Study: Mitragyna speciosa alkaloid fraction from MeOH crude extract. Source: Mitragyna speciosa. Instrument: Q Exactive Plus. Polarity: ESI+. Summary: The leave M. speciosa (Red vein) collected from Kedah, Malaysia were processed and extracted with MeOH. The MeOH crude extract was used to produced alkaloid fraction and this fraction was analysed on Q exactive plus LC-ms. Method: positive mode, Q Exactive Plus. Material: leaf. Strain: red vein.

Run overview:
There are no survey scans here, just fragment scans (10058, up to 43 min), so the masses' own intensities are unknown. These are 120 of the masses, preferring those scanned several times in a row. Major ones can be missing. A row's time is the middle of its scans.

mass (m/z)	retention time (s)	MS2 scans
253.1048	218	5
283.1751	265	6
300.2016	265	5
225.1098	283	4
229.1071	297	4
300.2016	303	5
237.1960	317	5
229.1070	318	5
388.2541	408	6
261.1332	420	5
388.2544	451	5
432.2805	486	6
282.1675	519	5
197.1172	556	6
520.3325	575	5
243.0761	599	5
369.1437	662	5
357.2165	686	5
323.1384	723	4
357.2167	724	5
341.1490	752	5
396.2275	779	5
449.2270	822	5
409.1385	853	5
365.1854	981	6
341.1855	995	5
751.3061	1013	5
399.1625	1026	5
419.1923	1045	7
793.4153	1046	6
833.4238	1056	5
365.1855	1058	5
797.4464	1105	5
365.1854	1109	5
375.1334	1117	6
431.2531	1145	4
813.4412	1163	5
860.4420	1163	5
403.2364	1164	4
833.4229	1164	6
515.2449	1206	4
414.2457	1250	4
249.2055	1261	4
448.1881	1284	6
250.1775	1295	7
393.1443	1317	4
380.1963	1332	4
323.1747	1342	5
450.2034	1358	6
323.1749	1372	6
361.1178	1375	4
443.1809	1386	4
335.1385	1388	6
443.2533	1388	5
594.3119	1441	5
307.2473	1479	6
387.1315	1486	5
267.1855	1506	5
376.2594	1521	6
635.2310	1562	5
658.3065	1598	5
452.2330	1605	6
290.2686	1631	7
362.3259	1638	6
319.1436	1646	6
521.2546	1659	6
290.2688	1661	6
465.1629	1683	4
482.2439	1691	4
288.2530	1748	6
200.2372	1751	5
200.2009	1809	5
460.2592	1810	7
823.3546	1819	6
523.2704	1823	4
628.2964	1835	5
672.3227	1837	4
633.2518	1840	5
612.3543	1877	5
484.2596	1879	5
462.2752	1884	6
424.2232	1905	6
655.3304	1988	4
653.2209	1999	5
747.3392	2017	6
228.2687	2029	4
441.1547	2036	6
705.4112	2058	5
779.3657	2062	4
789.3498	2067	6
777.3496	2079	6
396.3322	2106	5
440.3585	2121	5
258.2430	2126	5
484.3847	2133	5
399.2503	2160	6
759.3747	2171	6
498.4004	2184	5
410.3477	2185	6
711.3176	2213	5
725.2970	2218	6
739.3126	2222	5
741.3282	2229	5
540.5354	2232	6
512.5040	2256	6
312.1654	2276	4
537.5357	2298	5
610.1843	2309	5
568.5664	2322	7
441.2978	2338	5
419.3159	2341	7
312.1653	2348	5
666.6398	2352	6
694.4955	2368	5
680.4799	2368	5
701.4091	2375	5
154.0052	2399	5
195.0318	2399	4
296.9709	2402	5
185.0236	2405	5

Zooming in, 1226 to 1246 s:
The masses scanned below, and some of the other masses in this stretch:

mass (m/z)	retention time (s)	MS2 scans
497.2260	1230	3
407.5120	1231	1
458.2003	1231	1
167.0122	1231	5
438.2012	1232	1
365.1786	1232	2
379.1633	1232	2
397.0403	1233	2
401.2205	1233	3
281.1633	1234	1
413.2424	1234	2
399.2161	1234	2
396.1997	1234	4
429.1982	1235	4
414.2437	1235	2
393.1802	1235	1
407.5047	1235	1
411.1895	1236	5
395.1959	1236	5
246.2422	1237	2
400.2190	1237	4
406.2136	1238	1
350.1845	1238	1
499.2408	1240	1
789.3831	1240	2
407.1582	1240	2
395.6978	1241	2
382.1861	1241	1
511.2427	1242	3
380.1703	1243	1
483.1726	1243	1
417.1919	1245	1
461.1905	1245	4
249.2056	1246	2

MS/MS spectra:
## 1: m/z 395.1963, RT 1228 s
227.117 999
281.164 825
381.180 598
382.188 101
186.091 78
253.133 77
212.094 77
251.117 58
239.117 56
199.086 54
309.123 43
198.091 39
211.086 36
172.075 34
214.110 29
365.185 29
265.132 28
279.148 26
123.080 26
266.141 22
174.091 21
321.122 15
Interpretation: Ion formula C23H27N2O4+; adduct and structure open.
Assigned peaks: m/z 382.188 C22H26N2O4+• | m/z 381.180 C22H25N2O4+ (loss of CH2) | m/z 309.123 C18H17N2O3+ (loss of C5H10O) | m/z 281.164 C18H21N2O+ | m/z 253.133 C16H17N2O+ | m/z 251.117 C16H15N2O+ | m/z 239.117 C15H15N2O+ | m/z 227.117 C14H15N2O+ | m/z 199.086 C12H11N2O+ | m/z 186.091 C12H12NO+
Chance of each structure: C=CC1CN2CCC3=c4c(OC)cccc4=NC3=C2CC1C(=COC)C(=O)OC as [M+H]+ 16% | C=CC1C[N+]2([O-])CCc3c([nH]c4cccc(OC)c34)C2CC1C(=COC)C(=O)OC as [M+H-H2O]+ 9% | not listed 75%

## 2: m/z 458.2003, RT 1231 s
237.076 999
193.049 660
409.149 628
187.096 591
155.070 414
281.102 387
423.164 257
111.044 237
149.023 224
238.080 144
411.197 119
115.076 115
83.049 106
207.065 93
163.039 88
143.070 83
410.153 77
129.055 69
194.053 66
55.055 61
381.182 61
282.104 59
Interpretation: Likely formula C21H28O10 ([M+NH4]+, ion C21H32NO10+).
Assigned peaks: m/z 423.164 C21H27O9+ (loss of H2O + NH3) | m/z 409.149 C20H25O9+ | m/z 281.102 C14H17O6+ | m/z 237.076 C12H13O5+ | m/z 207.065 C11H11O4+ | m/z 193.049 C10H9O4+ | m/z 187.096 C9H15O4+ | m/z 163.039 C9H7O3+ | m/z 155.070 C8H11O3+ | m/z 149.023 C8H5O3+ | m/z 143.070 C7H11O3+ | m/z 129.055 C6H9O3+ | m/z 115.076 C6H11O2+ | m/z 111.044 C6H7O2+ | m/z 83.049 C5H7O+ | m/z 55.055 C4H7+

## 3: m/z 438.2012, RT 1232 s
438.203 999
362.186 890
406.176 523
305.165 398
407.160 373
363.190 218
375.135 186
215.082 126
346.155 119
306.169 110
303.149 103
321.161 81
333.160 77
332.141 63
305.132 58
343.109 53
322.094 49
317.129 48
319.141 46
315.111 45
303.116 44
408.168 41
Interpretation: Mass differences fit CH5N to 407.160, CH4O to 406.176. Tentative formulas, best first: C24H28N3O5+ 0.17.

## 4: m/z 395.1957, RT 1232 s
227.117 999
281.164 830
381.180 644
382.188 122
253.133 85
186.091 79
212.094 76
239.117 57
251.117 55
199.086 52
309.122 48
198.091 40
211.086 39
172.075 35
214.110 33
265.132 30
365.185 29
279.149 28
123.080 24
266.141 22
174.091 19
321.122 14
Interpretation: Ion formula C23H27N2O4+; adduct and structure open.
Assigned peaks: m/z 382.188 C22H26N2O4+• | m/z 381.180 C22H25N2O4+ (loss of CH2) | m/z 309.122 C18H17N2O3+ (loss of C5H10O) | m/z 281.164 C18H21N2O+ | m/z 253.133 C16H17N2O+ | m/z 251.117 C16H15N2O+ | m/z 239.117 C15H15N2O+ | m/z 227.117 C14H15N2O+ | m/z 199.086 C12H11N2O+ | m/z 198.091 C13H12NO+ | m/z 186.091 C12H12NO+
Chance of each structure: C=CC1CN2CCC3=c4c(OC)cccc4=NC3=C2CC1C(=COC)C(=O)OC as [M+H]+ 16% | C=CC1C[N+]2([O-])CCc3c([nH]c4cccc(OC)c34)C2CC1C(=COC)C(=O)OC as [M+H-H2O]+ 9% | not listed 75%

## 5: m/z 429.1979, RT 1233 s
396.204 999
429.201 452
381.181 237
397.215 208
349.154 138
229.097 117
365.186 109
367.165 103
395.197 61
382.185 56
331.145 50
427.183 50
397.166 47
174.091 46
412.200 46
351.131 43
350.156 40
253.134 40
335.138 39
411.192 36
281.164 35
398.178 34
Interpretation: Reads as calcium adduct ion (CaC18H35N3O4S+).

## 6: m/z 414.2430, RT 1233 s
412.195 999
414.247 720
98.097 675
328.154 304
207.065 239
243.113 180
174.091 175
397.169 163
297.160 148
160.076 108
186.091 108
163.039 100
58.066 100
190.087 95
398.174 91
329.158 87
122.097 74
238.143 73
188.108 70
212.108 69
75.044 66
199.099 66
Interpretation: Small ions: 122.097 C8H12N+, 98.097 C6H12N+, 75.044 C3H7O2+, 58.066 C3H8N+.

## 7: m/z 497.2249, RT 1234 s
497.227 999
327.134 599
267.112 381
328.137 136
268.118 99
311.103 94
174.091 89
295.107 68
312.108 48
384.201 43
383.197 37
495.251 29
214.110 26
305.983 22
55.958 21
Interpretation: Tentative formulas, best first: C25H34N2NaO7+ 0.10.

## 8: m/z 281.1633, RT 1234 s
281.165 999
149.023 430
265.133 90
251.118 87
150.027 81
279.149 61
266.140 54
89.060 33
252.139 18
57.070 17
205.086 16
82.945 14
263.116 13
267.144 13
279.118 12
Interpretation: Ion formula C18H21N2O+; adduct and structure open. Possibly formed in the source.

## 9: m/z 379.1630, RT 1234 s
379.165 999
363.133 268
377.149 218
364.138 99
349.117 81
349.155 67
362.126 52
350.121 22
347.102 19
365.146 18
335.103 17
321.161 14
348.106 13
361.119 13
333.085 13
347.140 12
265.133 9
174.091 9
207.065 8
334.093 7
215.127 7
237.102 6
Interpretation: Best ion formula, uncertain: C22H23N2O4+. Possibly formed in the source.
Assigned peaks: m/z 379.165 C22H23N2O4+ precursor | m/z 363.133 C21H19N2O4+ (loss of CH4) | m/z 349.155 C21H21N2O3+ (loss of CH2O) | m/z 349.117 C20H17N2O4+ (loss of C2H6) | m/z 347.140 C21H19N2O3+ (loss of CH4O) | m/z 335.103 C19H15N2O4+ (loss of C3H8) | m/z 321.161 C20H21N2O2+ (loss of C2H2O2)

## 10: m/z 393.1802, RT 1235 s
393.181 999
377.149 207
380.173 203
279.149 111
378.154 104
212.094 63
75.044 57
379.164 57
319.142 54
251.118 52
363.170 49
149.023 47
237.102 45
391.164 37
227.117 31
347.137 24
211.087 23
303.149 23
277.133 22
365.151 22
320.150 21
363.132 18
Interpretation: Ion formula C23H25N2O4+; adduct and structure open.
Assigned peaks: m/z 393.181 C23H25N2O4+ precursor | m/z 380.173 C22H24N2O4+• | m/z 379.164 C22H23N2O4+ (loss of CH2) | m/z 377.149 C22H21N2O4+ (loss of CH4) | m/z 365.151 C21H21N2O4+ (loss of C2H4) | m/z 363.170 C22H23N2O3+ (loss of CH2O) | m/z 363.132 C21H19N2O4+ (loss of C2H6) | m/z 303.149 C20H19N2O+ (loss of C3H6O3) | m/z 279.149 C18H19N2O+ | m/z 277.133 C18H17N2O+ | m/z 251.118 C16H15N2O+ | m/z 237.102 C15H13N2O+ | m/z 227.117 C14H15N2O+ | m/z 212.094 C13H12N2O+• | m/z 211.087 C13H11N2O+ | m/z 149.023 C8H5O3+ | m/z 75.044 C3H7O2+

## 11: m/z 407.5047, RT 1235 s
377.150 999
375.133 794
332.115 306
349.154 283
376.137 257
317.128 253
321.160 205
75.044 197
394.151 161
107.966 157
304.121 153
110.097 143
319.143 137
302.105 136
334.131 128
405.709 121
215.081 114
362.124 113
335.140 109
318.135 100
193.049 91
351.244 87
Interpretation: Small ions: 110.097 C7H12N+, 75.044 C3H7O2+.

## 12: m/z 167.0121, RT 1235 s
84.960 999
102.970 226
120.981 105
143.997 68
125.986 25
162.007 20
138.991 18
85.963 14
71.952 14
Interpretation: Reads as inorganic or metal-containing ion.

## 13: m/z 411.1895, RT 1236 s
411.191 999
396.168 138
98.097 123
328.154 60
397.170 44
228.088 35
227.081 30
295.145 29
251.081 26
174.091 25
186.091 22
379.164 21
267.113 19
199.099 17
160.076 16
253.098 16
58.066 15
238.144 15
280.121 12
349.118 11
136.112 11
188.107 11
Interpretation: Best ion formula, uncertain: C23H27N2O5+. This ion alone may not settle the call.
Assigned peaks: m/z 411.191 C23H27N2O5+ precursor | m/z 396.168 C22H24N2O5+• | m/z 379.164 C22H23N2O4+ (loss of CH4O) | m/z 349.118 C20H17N2O4+ | m/z 328.154 C19H22NO4+ (loss of C4H5NO) | m/z 295.145 C18H19N2O2+ | m/z 267.113 C16H15N2O2+ | m/z 253.098 C15H13N2O2+ | m/z 251.081 C15H11N2O2+ | m/z 238.144 C13H20NO3+ | m/z 228.088 C13H12N2O2+• | m/z 227.081 C13H11N2O2+ | m/z 199.099 C13H13NO+• | m/z 188.107 C12H14NO+ | m/z 186.091 C12H12NO+ | m/z 174.091 C11H12NO+ | m/z 160.076 C10H10NO+ | m/z 136.112 C9H14N+ | m/z 98.097 C6H12N+ | m/z 58.066 C3H8N+

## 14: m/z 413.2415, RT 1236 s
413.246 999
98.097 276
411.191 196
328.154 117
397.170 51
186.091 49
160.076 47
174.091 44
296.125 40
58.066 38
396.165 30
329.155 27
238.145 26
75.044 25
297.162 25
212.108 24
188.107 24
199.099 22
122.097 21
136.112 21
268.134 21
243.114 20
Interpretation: Small ions: 136.112 C9H14N+, 122.097 C8H12N+, 98.097 C6H12N+, 75.044 C3H7O2+, 58.066 C3H8N+.

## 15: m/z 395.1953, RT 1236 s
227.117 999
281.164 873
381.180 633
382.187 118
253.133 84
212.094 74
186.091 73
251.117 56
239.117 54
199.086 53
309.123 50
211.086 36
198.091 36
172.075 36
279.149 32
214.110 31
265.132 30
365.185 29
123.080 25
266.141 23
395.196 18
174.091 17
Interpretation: Ion formula C23H27N2O4+; adduct and structure open.
Assigned peaks: m/z 395.196 C23H27N2O4+ precursor | m/z 382.187 C22H26N2O4+• | m/z 381.180 C22H25N2O4+ (loss of CH2) | m/z 309.123 C18H17N2O3+ (loss of C5H10O) | m/z 281.164 C18H21N2O+ | m/z 253.133 C16H17N2O+ | m/z 251.117 C16H15N2O+ | m/z 239.117 C15H15N2O+ | m/z 227.117 C14H15N2O+ | m/z 199.086 C12H11N2O+ | m/z 186.091 C12H12NO+
Chance of each structure: C=CC1CN2CCC3=c4c(OC)cccc4=NC3=C2CC1C(=COC)C(=O)OC as [M+H]+ 16% | C=CC1C[N+]2([O-])CCc3c([nH]c4cccc(OC)c34)C2CC1C(=COC)C(=O)OC as [M+H-H2O]+ 9% | not listed 75%

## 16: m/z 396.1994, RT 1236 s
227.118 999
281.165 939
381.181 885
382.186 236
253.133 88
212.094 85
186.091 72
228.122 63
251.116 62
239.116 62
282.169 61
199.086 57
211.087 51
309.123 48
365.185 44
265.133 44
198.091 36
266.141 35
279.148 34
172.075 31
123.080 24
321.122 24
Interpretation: Ion formula C23H27N2O4+; adduct and structure open. What was isolated is the M+1 isotope of that ion.

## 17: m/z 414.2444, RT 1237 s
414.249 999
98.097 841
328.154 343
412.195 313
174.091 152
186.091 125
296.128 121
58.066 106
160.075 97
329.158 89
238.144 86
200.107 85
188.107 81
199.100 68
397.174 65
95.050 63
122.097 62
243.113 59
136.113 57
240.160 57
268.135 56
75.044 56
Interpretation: Small ions: 136.113 C9H14N+, 122.097 C8H12N+, 98.097 C6H12N+, 95.050 C6H7O+, 75.044 C3H7O2+, 58.066 C3H8N+.

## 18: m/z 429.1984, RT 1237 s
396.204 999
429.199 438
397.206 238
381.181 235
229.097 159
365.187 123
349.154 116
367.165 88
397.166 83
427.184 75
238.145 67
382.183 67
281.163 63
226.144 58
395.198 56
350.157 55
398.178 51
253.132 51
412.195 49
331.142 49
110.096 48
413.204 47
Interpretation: Reads as calcium adduct ion (CaC18H35N3O4S+).

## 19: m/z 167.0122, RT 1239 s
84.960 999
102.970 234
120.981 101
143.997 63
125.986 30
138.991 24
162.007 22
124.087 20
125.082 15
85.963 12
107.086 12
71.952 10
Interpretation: Reads as inorganic or metal-containing ion.

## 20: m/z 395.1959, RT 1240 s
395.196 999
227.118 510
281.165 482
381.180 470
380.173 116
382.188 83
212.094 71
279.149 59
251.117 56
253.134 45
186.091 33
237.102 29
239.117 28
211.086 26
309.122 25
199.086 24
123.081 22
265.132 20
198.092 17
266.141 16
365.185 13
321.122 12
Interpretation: Ion formula C23H27N2O4+; adduct and structure open.
Assigned peaks: m/z 395.196 C23H27N2O4+ precursor | m/z 382.188 C22H26N2O4+• | m/z 381.180 C22H25N2O4+ (loss of CH2) | m/z 380.173 C22H24N2O4+• | m/z 309.122 C18H17N2O3+ (loss of C5H10O) | m/z 281.165 C18H21N2O+ | m/z 279.149 C18H19N2O+ | m/z 253.134 C16H17N2O+ | m/z 251.117 C16H15N2O+ | m/z 239.117 C15H15N2O+ | m/z 237.102 C15H13N2O+ | m/z 227.118 C14H15N2O+ | m/z 212.094 C13H12N2O+• | m/z 211.086 C13H11N2O+ | m/z 199.086 C12H11N2O+ | m/z 186.091 C12H12NO+ | m/z 123.081 C8H11O+
Chance of each structure: C=CC1CN2CCC3=c4c(OC)cccc4=NC3=C2CC1C(=COC)C(=O)OC as [M+H]+ 16% | C=CC1C[N+]2([O-])CCc3c([nH]c4cccc(OC)c34)C2CC1C(=COC)C(=O)OC as [M+H-H2O]+ 9% | not listed 75%

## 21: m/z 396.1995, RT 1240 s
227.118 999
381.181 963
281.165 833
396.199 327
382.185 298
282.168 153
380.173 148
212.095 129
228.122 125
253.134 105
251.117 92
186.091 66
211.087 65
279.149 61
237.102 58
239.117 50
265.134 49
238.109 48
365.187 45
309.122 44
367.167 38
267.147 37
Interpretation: Ion formula C23H27N2O4+; adduct and structure open. What was isolated is the M+1 isotope of that ion.

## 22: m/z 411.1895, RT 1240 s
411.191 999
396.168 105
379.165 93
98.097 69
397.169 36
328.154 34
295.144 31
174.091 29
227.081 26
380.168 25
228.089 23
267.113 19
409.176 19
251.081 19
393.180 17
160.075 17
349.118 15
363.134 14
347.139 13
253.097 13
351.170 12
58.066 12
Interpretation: Mass differences fit H2O to 393.180, C2H4O2 to 351.170. Small ions: 98.097 C6H12N+, 58.066 C3H8N+. Tentative formulas, best first: C23H27N2O5+ 0.19.

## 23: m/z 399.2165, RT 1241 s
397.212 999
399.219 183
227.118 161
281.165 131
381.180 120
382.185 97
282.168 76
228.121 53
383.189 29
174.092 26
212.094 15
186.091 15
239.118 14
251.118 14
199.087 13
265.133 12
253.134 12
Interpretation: Best ion formula, uncertain: C23H29N2O4+. What was isolated is the M+2 isotope of that ion.

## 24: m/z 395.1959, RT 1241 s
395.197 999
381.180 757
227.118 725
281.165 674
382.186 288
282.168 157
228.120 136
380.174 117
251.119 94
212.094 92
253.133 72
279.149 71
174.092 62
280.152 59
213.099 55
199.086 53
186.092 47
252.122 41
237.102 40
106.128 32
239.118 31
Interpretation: Ion formula C23H27N2O4+; adduct and structure open.
Assigned peaks: m/z 395.197 C23H27N2O4+ precursor | m/z 381.180 C22H25N2O4+ (loss of CH2) | m/z 380.174 C22H24N2O4+• | m/z 281.165 C18H21N2O+ | m/z 279.149 C18H19N2O+ | m/z 253.133 C16H17N2O+ | m/z 251.119 C16H15N2O+ | m/z 239.118 C15H15N2O+ | m/z 237.102 C15H13N2O+ | m/z 227.118 C14H15N2O+ | m/z 212.094 C13H12N2O+• | m/z 199.086 C12H11N2O+ | m/z 186.092 C12H12NO+ | m/z 174.092 C11H12NO+
Chance of each structure: C=CC1CN2CCC3=c4c(OC)cccc4=NC3=C2CC1C(=COC)C(=O)OC as [M+H]+ 16% | C=CC1C[N+]2([O-])CCc3c([nH]c4cccc(OC)c34)C2CC1C(=COC)C(=O)OC as [M+H-H2O]+ 9% | not listed 75%

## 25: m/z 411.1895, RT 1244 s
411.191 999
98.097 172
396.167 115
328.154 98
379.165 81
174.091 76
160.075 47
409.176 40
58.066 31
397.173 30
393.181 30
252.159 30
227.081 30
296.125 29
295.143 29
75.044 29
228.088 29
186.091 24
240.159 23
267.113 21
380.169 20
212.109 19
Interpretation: Best ion formula, uncertain: C23H27N2O5+. This ion alone may not settle the call.
Assigned peaks: m/z 411.191 C23H27N2O5+ precursor | m/z 396.167 C22H24N2O5+• | m/z 393.181 C23H25N2O4+ (loss of H2O) | m/z 379.165 C22H23N2O4+ (loss of CH4O) | m/z 328.154 C19H22NO4+ (loss of C4H5NO) | m/z 295.143 C18H19N2O2+ | m/z 267.113 C16H15N2O2+ | m/z 252.159 C14H22NO3+ | m/z 240.159 C13H22NO3+ | m/z 228.088 C13H12N2O2+• | m/z 227.081 C13H11N2O2+ | m/z 186.091 C12H12NO+ | m/z 174.091 C11H12NO+ | m/z 160.075 C10H10NO+ | m/z 98.097 C6H12N+ | m/z 75.044 C3H7O2+ | m/z 58.066 C3H8N+

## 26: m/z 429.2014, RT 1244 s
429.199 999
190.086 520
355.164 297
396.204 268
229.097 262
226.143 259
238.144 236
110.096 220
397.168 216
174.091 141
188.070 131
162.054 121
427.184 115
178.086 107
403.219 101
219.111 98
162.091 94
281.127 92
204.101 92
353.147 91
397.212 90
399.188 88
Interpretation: Best ion formula, uncertain: C23H29N2O6+.
Assigned peaks: m/z 429.199 C23H29N2O6+ precursor | m/z 355.164 C20H23N2O4+ (loss of C3H6O2) | m/z 281.127 C17H17N2O2+ | m/z 238.144 C13H20NO3+ | m/z 229.097 C13H13N2O2+ | m/z 226.143 C12H20NO3+ | m/z 204.101 C12H14NO2+ | m/z 190.086 C11H12NO2+ | m/z 188.070 C11H10NO2+ | m/z 178.086 C10H12NO2+ | m/z 174.091 C11H12NO+ | m/z 162.091 C10H12NO+ | m/z 162.054 C9H8NO2+ | m/z 110.096 C7H12N+

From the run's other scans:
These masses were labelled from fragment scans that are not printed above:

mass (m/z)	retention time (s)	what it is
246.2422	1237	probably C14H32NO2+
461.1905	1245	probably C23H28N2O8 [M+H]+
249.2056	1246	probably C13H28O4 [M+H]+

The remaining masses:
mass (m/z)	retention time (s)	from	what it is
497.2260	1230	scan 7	unlabelled
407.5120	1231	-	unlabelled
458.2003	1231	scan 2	probably C21H28O10 [M+NH4]+
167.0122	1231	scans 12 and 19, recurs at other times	probably an inorganic or metal-containing ion (perhaps background, or a peak's tail)
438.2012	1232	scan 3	unlabelled
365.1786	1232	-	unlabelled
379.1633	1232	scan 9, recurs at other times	tentatively C22H23N2O4+ (perhaps background, or a peak's tail)
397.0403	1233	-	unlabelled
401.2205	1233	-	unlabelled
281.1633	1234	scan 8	probably C18H21N2O+
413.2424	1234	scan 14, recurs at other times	unlabelled (perhaps background, or a peak's tail)
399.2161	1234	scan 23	perhaps an isotope peak of C23H29N2O4+
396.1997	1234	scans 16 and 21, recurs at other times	perhaps an isotope peak of C23H27N2O4+ (perhaps background, or a peak's tail)
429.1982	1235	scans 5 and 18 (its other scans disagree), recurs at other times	probably a calcium adduct ion (perhaps background, or a peak's tail)
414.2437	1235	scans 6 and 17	unlabelled
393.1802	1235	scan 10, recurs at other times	C23H25N2O4+ (perhaps background, or a peak's tail)
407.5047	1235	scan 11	unlabelled
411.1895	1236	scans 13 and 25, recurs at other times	tentatively C23H27N2O5+ (perhaps background, or a peak's tail)
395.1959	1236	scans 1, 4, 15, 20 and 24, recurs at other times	C23H27N2O4+ (perhaps background, or a peak's tail)
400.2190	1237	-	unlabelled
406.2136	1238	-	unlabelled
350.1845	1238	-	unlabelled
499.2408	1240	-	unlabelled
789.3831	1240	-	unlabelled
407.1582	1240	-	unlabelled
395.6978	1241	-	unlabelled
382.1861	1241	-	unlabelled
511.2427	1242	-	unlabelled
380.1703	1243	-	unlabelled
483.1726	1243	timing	probably [M+Na]+ of the molecule that gives 461.1905 (C23H28N2O8)
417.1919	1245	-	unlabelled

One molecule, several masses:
- At 1245 s, 2 masses probably come from one molecule, C23H28N2O8: 461.1905 [M+H]+ and 483.1726 [M+Na]+.